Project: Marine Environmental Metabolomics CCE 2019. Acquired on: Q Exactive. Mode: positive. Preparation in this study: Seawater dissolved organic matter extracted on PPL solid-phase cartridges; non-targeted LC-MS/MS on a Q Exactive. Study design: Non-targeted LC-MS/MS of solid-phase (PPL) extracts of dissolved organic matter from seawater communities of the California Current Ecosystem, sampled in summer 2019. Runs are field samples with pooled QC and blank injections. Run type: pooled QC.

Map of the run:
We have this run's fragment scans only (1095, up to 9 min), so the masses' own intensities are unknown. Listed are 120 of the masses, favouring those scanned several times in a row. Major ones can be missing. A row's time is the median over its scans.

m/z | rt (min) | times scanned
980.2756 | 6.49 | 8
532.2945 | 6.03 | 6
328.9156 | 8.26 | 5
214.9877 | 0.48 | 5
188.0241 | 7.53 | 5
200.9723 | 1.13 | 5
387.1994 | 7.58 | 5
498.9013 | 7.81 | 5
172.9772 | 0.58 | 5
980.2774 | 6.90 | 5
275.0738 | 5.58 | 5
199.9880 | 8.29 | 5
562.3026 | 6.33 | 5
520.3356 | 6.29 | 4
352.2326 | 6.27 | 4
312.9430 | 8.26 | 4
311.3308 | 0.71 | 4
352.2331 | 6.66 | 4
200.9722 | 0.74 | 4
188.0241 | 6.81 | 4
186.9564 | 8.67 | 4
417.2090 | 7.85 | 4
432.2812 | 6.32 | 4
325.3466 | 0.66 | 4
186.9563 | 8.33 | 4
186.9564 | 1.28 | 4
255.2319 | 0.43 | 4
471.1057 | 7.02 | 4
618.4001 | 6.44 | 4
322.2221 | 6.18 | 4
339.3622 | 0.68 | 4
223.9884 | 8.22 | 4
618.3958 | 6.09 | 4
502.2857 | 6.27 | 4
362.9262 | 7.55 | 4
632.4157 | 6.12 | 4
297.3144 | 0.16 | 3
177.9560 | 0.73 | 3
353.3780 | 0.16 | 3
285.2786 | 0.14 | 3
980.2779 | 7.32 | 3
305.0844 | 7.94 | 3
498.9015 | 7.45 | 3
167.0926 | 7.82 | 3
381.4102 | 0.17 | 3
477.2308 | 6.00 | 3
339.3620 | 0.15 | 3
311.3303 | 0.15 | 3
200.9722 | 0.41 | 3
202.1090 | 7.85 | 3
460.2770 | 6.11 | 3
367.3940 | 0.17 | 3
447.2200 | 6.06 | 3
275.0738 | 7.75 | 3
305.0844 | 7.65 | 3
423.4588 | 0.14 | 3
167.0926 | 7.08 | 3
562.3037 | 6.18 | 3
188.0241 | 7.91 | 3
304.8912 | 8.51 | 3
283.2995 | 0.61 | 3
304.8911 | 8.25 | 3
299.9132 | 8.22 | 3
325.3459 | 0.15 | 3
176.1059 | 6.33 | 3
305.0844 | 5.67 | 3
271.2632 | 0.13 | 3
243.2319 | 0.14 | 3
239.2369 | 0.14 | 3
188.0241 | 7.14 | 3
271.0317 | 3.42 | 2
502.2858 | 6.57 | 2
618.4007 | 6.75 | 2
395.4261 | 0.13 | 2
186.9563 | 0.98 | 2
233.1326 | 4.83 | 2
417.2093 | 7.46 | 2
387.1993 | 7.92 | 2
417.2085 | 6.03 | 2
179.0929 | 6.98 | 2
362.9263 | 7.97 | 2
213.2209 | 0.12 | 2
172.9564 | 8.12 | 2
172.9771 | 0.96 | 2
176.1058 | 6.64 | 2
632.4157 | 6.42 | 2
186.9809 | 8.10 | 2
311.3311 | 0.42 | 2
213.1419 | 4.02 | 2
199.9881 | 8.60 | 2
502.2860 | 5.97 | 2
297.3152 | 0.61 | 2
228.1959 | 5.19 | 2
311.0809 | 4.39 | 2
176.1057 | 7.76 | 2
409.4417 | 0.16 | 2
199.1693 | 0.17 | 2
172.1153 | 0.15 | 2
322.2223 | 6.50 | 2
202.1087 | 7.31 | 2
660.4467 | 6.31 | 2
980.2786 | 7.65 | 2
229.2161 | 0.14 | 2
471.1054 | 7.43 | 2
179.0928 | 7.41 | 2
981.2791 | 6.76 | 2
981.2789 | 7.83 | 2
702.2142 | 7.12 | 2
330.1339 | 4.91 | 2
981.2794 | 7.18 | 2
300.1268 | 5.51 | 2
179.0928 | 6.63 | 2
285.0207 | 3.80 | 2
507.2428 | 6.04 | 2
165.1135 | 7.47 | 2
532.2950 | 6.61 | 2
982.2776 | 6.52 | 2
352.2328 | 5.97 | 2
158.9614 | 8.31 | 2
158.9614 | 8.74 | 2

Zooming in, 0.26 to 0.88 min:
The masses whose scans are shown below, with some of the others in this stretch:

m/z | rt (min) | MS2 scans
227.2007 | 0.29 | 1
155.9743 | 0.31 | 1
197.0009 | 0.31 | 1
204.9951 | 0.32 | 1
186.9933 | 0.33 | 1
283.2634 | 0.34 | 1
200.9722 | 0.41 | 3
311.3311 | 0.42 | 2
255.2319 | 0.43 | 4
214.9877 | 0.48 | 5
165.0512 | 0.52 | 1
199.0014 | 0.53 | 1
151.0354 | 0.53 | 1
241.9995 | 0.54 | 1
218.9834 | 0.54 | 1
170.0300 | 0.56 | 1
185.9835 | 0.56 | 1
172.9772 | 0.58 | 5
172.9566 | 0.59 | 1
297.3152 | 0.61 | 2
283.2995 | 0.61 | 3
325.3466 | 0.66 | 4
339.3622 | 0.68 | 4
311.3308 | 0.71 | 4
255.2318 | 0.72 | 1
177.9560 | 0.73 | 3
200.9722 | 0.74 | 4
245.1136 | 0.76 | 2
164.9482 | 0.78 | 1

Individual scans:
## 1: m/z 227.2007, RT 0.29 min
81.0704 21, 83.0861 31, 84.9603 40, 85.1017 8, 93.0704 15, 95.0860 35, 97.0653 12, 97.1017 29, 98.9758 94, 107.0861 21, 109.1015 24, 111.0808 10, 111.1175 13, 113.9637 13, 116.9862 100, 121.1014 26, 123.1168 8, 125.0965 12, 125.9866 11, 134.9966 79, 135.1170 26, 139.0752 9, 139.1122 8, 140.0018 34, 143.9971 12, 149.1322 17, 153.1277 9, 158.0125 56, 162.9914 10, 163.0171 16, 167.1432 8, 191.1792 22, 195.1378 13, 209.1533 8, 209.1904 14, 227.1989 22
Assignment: Ion formula C14H27O2+; adduct and structure open. Much of the strong signal is not assigned to this ion.

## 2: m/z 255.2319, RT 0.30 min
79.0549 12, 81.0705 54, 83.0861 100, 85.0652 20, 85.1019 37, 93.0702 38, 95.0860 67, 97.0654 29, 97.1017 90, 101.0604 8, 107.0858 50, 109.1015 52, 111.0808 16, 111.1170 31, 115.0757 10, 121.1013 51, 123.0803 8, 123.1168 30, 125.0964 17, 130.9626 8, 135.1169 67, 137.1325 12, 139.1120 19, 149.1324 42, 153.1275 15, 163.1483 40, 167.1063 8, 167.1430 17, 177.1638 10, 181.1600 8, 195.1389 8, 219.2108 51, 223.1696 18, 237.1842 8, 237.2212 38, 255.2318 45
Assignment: Ion formula C16H31O2+; adduct and structure open. Likely class: Fatty Acyls.
Peak formulas, by exact mass:
m/z 79.0549 C6H7+
m/z 81.0705 C6H9+
m/z 83.0861 C6H11+
m/z 85.0652 C5H9O+
m/z 85.1019 C6H13+
m/z 93.0702 C7H9+
m/z 95.0860 C7H11+
m/z 97.0654 C6H9O+
m/z 97.1017 C7H13+
m/z 101.0604 C5H9O2+
m/z 107.0858 C8H11+
m/z 109.1015 C8H13+
m/z 111.0808 C7H11O+
m/z 111.1170 C8H15+
m/z 115.0757 C6H11O2+
m/z 121.1013 C9H13+
m/z 123.0803 C8H11O+
m/z 123.1168 C9H15+
m/z 125.0964 C8H13O+
m/z 135.1169 C10H15+
m/z 137.1325 C10H17+
m/z 139.1120 C9H15O+
m/z 153.1275 C10H17O+
m/z 167.1430 C11H19O+
m/z 177.1638 C13H21+
m/z 181.1600 C12H21O+
m/z 219.2108 C16H27+
m/z 237.2212 C16H29O+
m/z 255.2318 C16H31O2+ precursor

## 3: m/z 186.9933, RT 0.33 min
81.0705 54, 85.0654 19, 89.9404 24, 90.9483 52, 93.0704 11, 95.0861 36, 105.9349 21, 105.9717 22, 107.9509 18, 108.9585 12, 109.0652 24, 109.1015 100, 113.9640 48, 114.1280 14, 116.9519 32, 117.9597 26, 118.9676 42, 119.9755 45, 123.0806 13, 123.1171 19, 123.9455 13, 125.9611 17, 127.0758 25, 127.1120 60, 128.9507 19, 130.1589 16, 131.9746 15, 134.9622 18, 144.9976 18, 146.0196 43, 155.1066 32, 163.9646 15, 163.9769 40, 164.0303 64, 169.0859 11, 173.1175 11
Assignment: No formula scored well. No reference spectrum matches.

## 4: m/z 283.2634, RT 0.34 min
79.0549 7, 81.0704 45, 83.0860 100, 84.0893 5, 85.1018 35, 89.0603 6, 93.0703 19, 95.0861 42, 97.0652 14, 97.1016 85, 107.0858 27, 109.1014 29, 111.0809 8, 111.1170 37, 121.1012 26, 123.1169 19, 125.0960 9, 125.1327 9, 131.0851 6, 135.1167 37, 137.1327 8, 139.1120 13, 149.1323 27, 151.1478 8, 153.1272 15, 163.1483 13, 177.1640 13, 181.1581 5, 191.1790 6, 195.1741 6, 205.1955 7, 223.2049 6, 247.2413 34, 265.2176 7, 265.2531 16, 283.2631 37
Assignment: Likely formula C18H34O2 ([M+H]+, ion C18H35O2+). Likely class: Fatty Acyls.
Peak formulas, by exact mass:
m/z 79.0549 C6H7+
m/z 81.0704 C6H9+
m/z 83.0860 C6H11+
m/z 85.1018 C6H13+
m/z 93.0703 C7H9+
m/z 95.0861 C7H11+
m/z 97.0652 C6H9O+
m/z 97.1016 C7H13+
m/z 107.0858 C8H11+
m/z 109.1014 C8H13+
m/z 111.0809 C7H11O+
m/z 111.1170 C8H15+
m/z 121.1012 C9H13+
m/z 123.1169 C9H15+
m/z 125.0960 C8H13O+
m/z 125.1327 C9H17+
m/z 135.1167 C10H15+
m/z 137.1327 C10H17+
m/z 139.1120 C9H15O+
m/z 149.1323 C11H17+
m/z 151.1478 C11H19+
m/z 153.1272 C10H17O+
m/z 195.1741 C13H23O+
m/z 205.1955 C15H25+
m/z 265.2531 C18H33O+
m/z 283.2631 C18H35O2+ precursor

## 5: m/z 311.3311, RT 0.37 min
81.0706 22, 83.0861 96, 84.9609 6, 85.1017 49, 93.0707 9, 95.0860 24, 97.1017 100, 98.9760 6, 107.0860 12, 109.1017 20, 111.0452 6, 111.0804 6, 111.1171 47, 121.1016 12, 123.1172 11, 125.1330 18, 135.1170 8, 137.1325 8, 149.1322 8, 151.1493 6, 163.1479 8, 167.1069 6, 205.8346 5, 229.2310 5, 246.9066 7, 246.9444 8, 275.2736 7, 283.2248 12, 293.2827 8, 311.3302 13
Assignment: Best ion formula, uncertain: C21H43O+.
Candidates for C21H42O [M+H]+, with the chance of each:
henicosan-6-one, CCCCCCCCCCCCCCCC(=O)CCCCC (0.08)
6Z-Heneicosen-11-ol, CCCCCC=CCCCC(O)CCCCCCCCCC (0.03)
henicosan-5-one, CCCCCCCCCCCCCCCCC(=O)CCCC (0.03)
other (0.86)
Peak formulas, by exact mass:
m/z 81.0706 C6H9+
m/z 83.0861 C6H11+
m/z 85.1017 C6H13+
m/z 95.0860 C7H11+
m/z 97.1017 C7H13+
m/z 109.1017 C8H13+
m/z 111.1171 C8H15+
m/z 123.1172 C9H15+
m/z 125.1330 C9H17+
m/z 137.1325 C10H17+
m/z 151.1493 C11H19+
m/z 311.3302 C21H43O+ precursor

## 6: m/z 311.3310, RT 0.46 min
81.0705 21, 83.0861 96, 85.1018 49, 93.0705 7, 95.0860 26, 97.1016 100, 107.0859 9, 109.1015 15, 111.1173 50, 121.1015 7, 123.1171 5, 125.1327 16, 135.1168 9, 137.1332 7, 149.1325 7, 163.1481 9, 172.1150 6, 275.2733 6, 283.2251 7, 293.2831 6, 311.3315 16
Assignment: Best ion formula, uncertain: C21H43O+.
Candidates for C21H42O [M+H]+, with the chance of each:
henicosan-6-one, CCCCCCCCCCCCCCCC(=O)CCCCC (0.08)
6Z-Heneicosen-11-ol, CCCCCC=CCCCC(O)CCCCCCCCCC (0.03)
henicosan-5-one, CCCCCCCCCCCCCCCCC(=O)CCCC (0.03)
other (0.86)
Peak formulas, by exact mass:
m/z 81.0705 C6H9+
m/z 83.0861 C6H11+
m/z 85.1018 C6H13+
m/z 95.0860 C7H11+
m/z 97.1016 C7H13+
m/z 109.1015 C8H13+
m/z 111.1173 C8H15+
m/z 123.1171 C9H15+
m/z 125.1327 C9H17+
m/z 137.1332 C10H17+
m/z 311.3315 C21H43O+ precursor

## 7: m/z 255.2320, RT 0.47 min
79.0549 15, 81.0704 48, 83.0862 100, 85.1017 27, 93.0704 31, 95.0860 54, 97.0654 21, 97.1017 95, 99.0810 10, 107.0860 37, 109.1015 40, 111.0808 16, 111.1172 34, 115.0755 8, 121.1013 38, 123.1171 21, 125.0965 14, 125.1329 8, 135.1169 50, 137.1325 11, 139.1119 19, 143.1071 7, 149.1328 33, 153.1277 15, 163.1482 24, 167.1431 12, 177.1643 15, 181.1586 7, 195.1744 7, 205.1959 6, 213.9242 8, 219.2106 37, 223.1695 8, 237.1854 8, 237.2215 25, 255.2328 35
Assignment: Ion formula C16H31O2+; adduct and structure open. Likely class: Fatty Acyls.
Peak formulas, by exact mass:
m/z 79.0549 C6H7+
m/z 81.0704 C6H9+
m/z 83.0862 C6H11+
m/z 85.1017 C6H13+
m/z 93.0704 C7H9+
m/z 95.0860 C7H11+
m/z 97.0654 C6H9O+
m/z 97.1017 C7H13+
m/z 99.0810 C6H11O+
m/z 107.0860 C8H11+
m/z 109.1015 C8H13+
m/z 111.0808 C7H11O+
m/z 111.1172 C8H15+
m/z 115.0755 C6H11O2+
m/z 121.1013 C9H13+
m/z 123.1171 C9H15+
m/z 125.0965 C8H13O+
m/z 125.1329 C9H17+
m/z 135.1169 C10H15+
m/z 137.1325 C10H17+
m/z 139.1119 C9H15O+
m/z 143.1071 C8H15O2+
m/z 153.1277 C10H17O+
m/z 167.1431 C11H19O+
m/z 177.1643 C13H21+
m/z 181.1586 C12H21O+
m/z 195.1744 C13H23O+
m/z 205.1959 C15H25+
m/z 219.2106 C16H27+
m/z 237.2215 C16H29O+
m/z 255.2328 C16H31O2+ precursor

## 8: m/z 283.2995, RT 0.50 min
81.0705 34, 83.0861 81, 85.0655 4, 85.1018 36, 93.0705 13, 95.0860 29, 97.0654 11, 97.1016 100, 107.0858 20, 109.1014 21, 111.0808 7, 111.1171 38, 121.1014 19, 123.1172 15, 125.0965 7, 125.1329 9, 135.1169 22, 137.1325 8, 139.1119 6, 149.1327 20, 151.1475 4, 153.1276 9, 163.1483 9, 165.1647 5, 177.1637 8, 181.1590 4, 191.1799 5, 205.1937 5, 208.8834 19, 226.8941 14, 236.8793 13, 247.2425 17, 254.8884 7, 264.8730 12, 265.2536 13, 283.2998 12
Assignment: Ion formula C19H39O+; adduct and structure open.
Peak formulas, by exact mass:
m/z 81.0705 C6H9+
m/z 83.0861 C6H11+
m/z 85.0655 C5H9O+
m/z 85.1018 C6H13+
m/z 95.0860 C7H11+
m/z 97.1016 C7H13+
m/z 109.1014 C8H13+
m/z 111.1171 C8H15+
m/z 123.1172 C9H15+
m/z 125.1329 C9H17+
m/z 137.1325 C10H17+
m/z 283.2998 C19H39O+ precursor

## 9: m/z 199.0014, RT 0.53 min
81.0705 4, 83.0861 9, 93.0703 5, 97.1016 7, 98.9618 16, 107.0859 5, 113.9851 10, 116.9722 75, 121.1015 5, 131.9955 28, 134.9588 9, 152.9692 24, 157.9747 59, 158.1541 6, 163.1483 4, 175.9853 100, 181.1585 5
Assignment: Likely inorganic or metal-containing ion.

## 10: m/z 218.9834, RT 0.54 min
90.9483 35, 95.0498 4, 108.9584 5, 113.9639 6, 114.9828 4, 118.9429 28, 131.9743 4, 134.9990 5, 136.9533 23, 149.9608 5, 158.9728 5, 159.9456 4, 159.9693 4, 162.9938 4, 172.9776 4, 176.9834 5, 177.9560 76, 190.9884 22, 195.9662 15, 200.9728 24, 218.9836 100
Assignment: Likely inorganic or metal-containing ion.

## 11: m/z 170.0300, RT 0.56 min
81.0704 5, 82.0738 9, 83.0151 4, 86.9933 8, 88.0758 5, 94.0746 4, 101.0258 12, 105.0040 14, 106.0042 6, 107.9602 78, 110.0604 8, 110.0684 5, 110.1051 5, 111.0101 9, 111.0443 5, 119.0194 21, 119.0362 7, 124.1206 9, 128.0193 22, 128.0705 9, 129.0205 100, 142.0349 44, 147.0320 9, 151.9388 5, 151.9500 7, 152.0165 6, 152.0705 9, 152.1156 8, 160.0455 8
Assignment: Precursor loses CO to 142.0349, C2H2O to 128.0193. No formula scored well. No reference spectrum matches.

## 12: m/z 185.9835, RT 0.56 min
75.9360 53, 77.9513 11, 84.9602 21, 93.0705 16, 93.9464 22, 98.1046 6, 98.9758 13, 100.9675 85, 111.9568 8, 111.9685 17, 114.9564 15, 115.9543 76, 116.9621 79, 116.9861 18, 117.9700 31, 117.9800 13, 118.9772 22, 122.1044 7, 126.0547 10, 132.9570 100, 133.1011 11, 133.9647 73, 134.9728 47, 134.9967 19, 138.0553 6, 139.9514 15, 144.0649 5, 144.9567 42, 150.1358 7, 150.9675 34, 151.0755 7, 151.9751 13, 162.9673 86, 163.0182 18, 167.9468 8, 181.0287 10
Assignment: Likely inorganic or metal-containing ion.

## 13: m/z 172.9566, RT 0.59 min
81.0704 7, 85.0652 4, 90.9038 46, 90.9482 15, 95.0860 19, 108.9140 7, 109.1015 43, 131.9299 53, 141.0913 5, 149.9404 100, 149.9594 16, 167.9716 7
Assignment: Likely iron adduct ion: FeC4H6N2Cl+.

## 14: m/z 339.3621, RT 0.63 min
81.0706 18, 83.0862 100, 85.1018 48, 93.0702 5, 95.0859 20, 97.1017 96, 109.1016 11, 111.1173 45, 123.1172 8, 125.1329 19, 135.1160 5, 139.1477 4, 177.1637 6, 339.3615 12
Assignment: Likely formula C23H46O ([M+H]+, ion C23H47O+).
Peak formulas, by exact mass:
m/z 81.0706 C6H9+
m/z 83.0862 C6H11+
m/z 85.1018 C6H13+
m/z 95.0859 C7H11+
m/z 97.1017 C7H13+
m/z 109.1016 C8H13+
m/z 111.1173 C8H15+
m/z 123.1172 C9H15+
m/z 125.1329 C9H17+
m/z 139.1477 C10H19+
m/z 339.3615 C23H47O+ precursor

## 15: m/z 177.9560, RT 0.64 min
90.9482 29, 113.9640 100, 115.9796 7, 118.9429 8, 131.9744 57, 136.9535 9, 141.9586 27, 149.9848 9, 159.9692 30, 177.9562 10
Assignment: Likely inorganic or metal-containing ion.

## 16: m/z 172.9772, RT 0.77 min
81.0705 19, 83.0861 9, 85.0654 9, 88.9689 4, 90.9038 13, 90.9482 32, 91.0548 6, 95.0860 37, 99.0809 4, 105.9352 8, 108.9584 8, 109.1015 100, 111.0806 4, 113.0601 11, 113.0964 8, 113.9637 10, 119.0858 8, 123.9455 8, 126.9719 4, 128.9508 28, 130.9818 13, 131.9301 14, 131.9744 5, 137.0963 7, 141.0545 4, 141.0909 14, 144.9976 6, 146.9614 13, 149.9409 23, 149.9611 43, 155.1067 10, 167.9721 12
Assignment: Likely inorganic or metal-containing ion. This scan alone may not settle the call.

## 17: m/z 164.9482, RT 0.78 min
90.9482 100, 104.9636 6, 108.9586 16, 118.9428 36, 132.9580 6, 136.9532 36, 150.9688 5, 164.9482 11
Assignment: Likely inorganic or metal-containing ion.

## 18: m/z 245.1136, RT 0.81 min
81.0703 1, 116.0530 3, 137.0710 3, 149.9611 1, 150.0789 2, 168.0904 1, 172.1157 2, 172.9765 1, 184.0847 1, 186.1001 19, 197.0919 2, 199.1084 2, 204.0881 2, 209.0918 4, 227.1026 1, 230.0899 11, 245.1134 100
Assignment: Likely Palythine, COC1=C(NCC(=O)O)CC(O)(CO)CC1=N (C10H16N2O5, [M+H]+). Likely class: Carboxylic acids and derivatives.
Candidates for C10H16N2O5 [M+H]+, with the chance of each:
Palythine, COC1=C(NCC(=O)O)CC(O)(CO)CC1=N (0.77)
other (0.23)
Peak formulas, by exact mass:
m/z 81.0703 C6H9+
m/z 137.0710 C7H9N2O+
m/z 197.0919 C9H13N2O3+
m/z 199.1084 C9H15N2O3+
m/z 204.0881 C8H14NO5+
m/z 209.0918 C10H13N2O3+
m/z 227.1026 C10H15N2O4+
m/z 230.0899 C9H14N2O5+•
m/z 245.1134 C10H17N2O5+ precursor

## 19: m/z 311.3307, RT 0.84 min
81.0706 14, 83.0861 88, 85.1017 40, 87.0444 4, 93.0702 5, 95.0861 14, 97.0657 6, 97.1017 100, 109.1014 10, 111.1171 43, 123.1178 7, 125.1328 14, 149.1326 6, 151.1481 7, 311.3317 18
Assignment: Best ion formula, uncertain: C21H43O+.
Candidates for C21H42O [M+H]+, with the chance of each:
henicosan-6-one, CCCCCCCCCCCCCCCC(=O)CCCCC (0.08)
6Z-Heneicosen-11-ol, CCCCCC=CCCCC(O)CCCCCCCCCC (0.03)
henicosan-5-one, CCCCCCCCCCCCCCCCC(=O)CCCC (0.03)
other (0.86)
Peak formulas, by exact mass:
m/z 81.0706 C6H9+
m/z 83.0861 C6H11+
m/z 85.1017 C6H13+
m/z 95.0861 C7H11+
m/z 97.1017 C7H13+
m/z 109.1014 C8H13+
m/z 111.1171 C8H15+
m/z 123.1178 C9H15+
m/z 125.1328 C9H17+
m/z 151.1481 C11H19+
m/z 311.3317 C21H43O+ precursor

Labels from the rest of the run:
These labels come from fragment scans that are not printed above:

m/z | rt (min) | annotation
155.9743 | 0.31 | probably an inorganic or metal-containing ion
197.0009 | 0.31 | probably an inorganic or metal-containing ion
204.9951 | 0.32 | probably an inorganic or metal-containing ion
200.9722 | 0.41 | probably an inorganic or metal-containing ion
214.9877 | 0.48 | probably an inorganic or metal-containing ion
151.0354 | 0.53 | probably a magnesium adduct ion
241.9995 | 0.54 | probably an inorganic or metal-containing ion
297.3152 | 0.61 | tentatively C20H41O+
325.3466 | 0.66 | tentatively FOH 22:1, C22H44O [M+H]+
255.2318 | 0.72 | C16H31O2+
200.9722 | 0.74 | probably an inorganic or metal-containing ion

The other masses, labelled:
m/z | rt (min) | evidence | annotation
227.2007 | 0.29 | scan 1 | probably C14H27O2+ (the spectrum may be mixed)
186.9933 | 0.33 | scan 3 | unknown
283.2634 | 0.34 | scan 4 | probably C18H34O2 [M+H]+
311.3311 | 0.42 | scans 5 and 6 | tentatively C21H43O+
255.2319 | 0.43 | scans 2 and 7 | C16H31O2+
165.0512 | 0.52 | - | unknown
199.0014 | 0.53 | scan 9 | probably an inorganic or metal-containing ion
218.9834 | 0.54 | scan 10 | probably an inorganic or metal-containing ion
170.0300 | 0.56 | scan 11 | unknown
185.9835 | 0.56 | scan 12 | probably an inorganic or metal-containing ion
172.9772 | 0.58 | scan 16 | probably an inorganic or metal-containing ion
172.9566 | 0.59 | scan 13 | probably an iron adduct ion
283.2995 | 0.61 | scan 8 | C19H39O+
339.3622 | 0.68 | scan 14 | probably C23H46O [M+H]+
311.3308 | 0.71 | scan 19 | tentatively C21H43O+
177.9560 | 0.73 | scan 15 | probably an inorganic or metal-containing ion
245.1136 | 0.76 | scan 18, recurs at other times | likely Palythine, C10H16N2O5 [M+H]+ (perhaps background, or a peak's tail)
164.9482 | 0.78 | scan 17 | probably an inorganic or metal-containing ion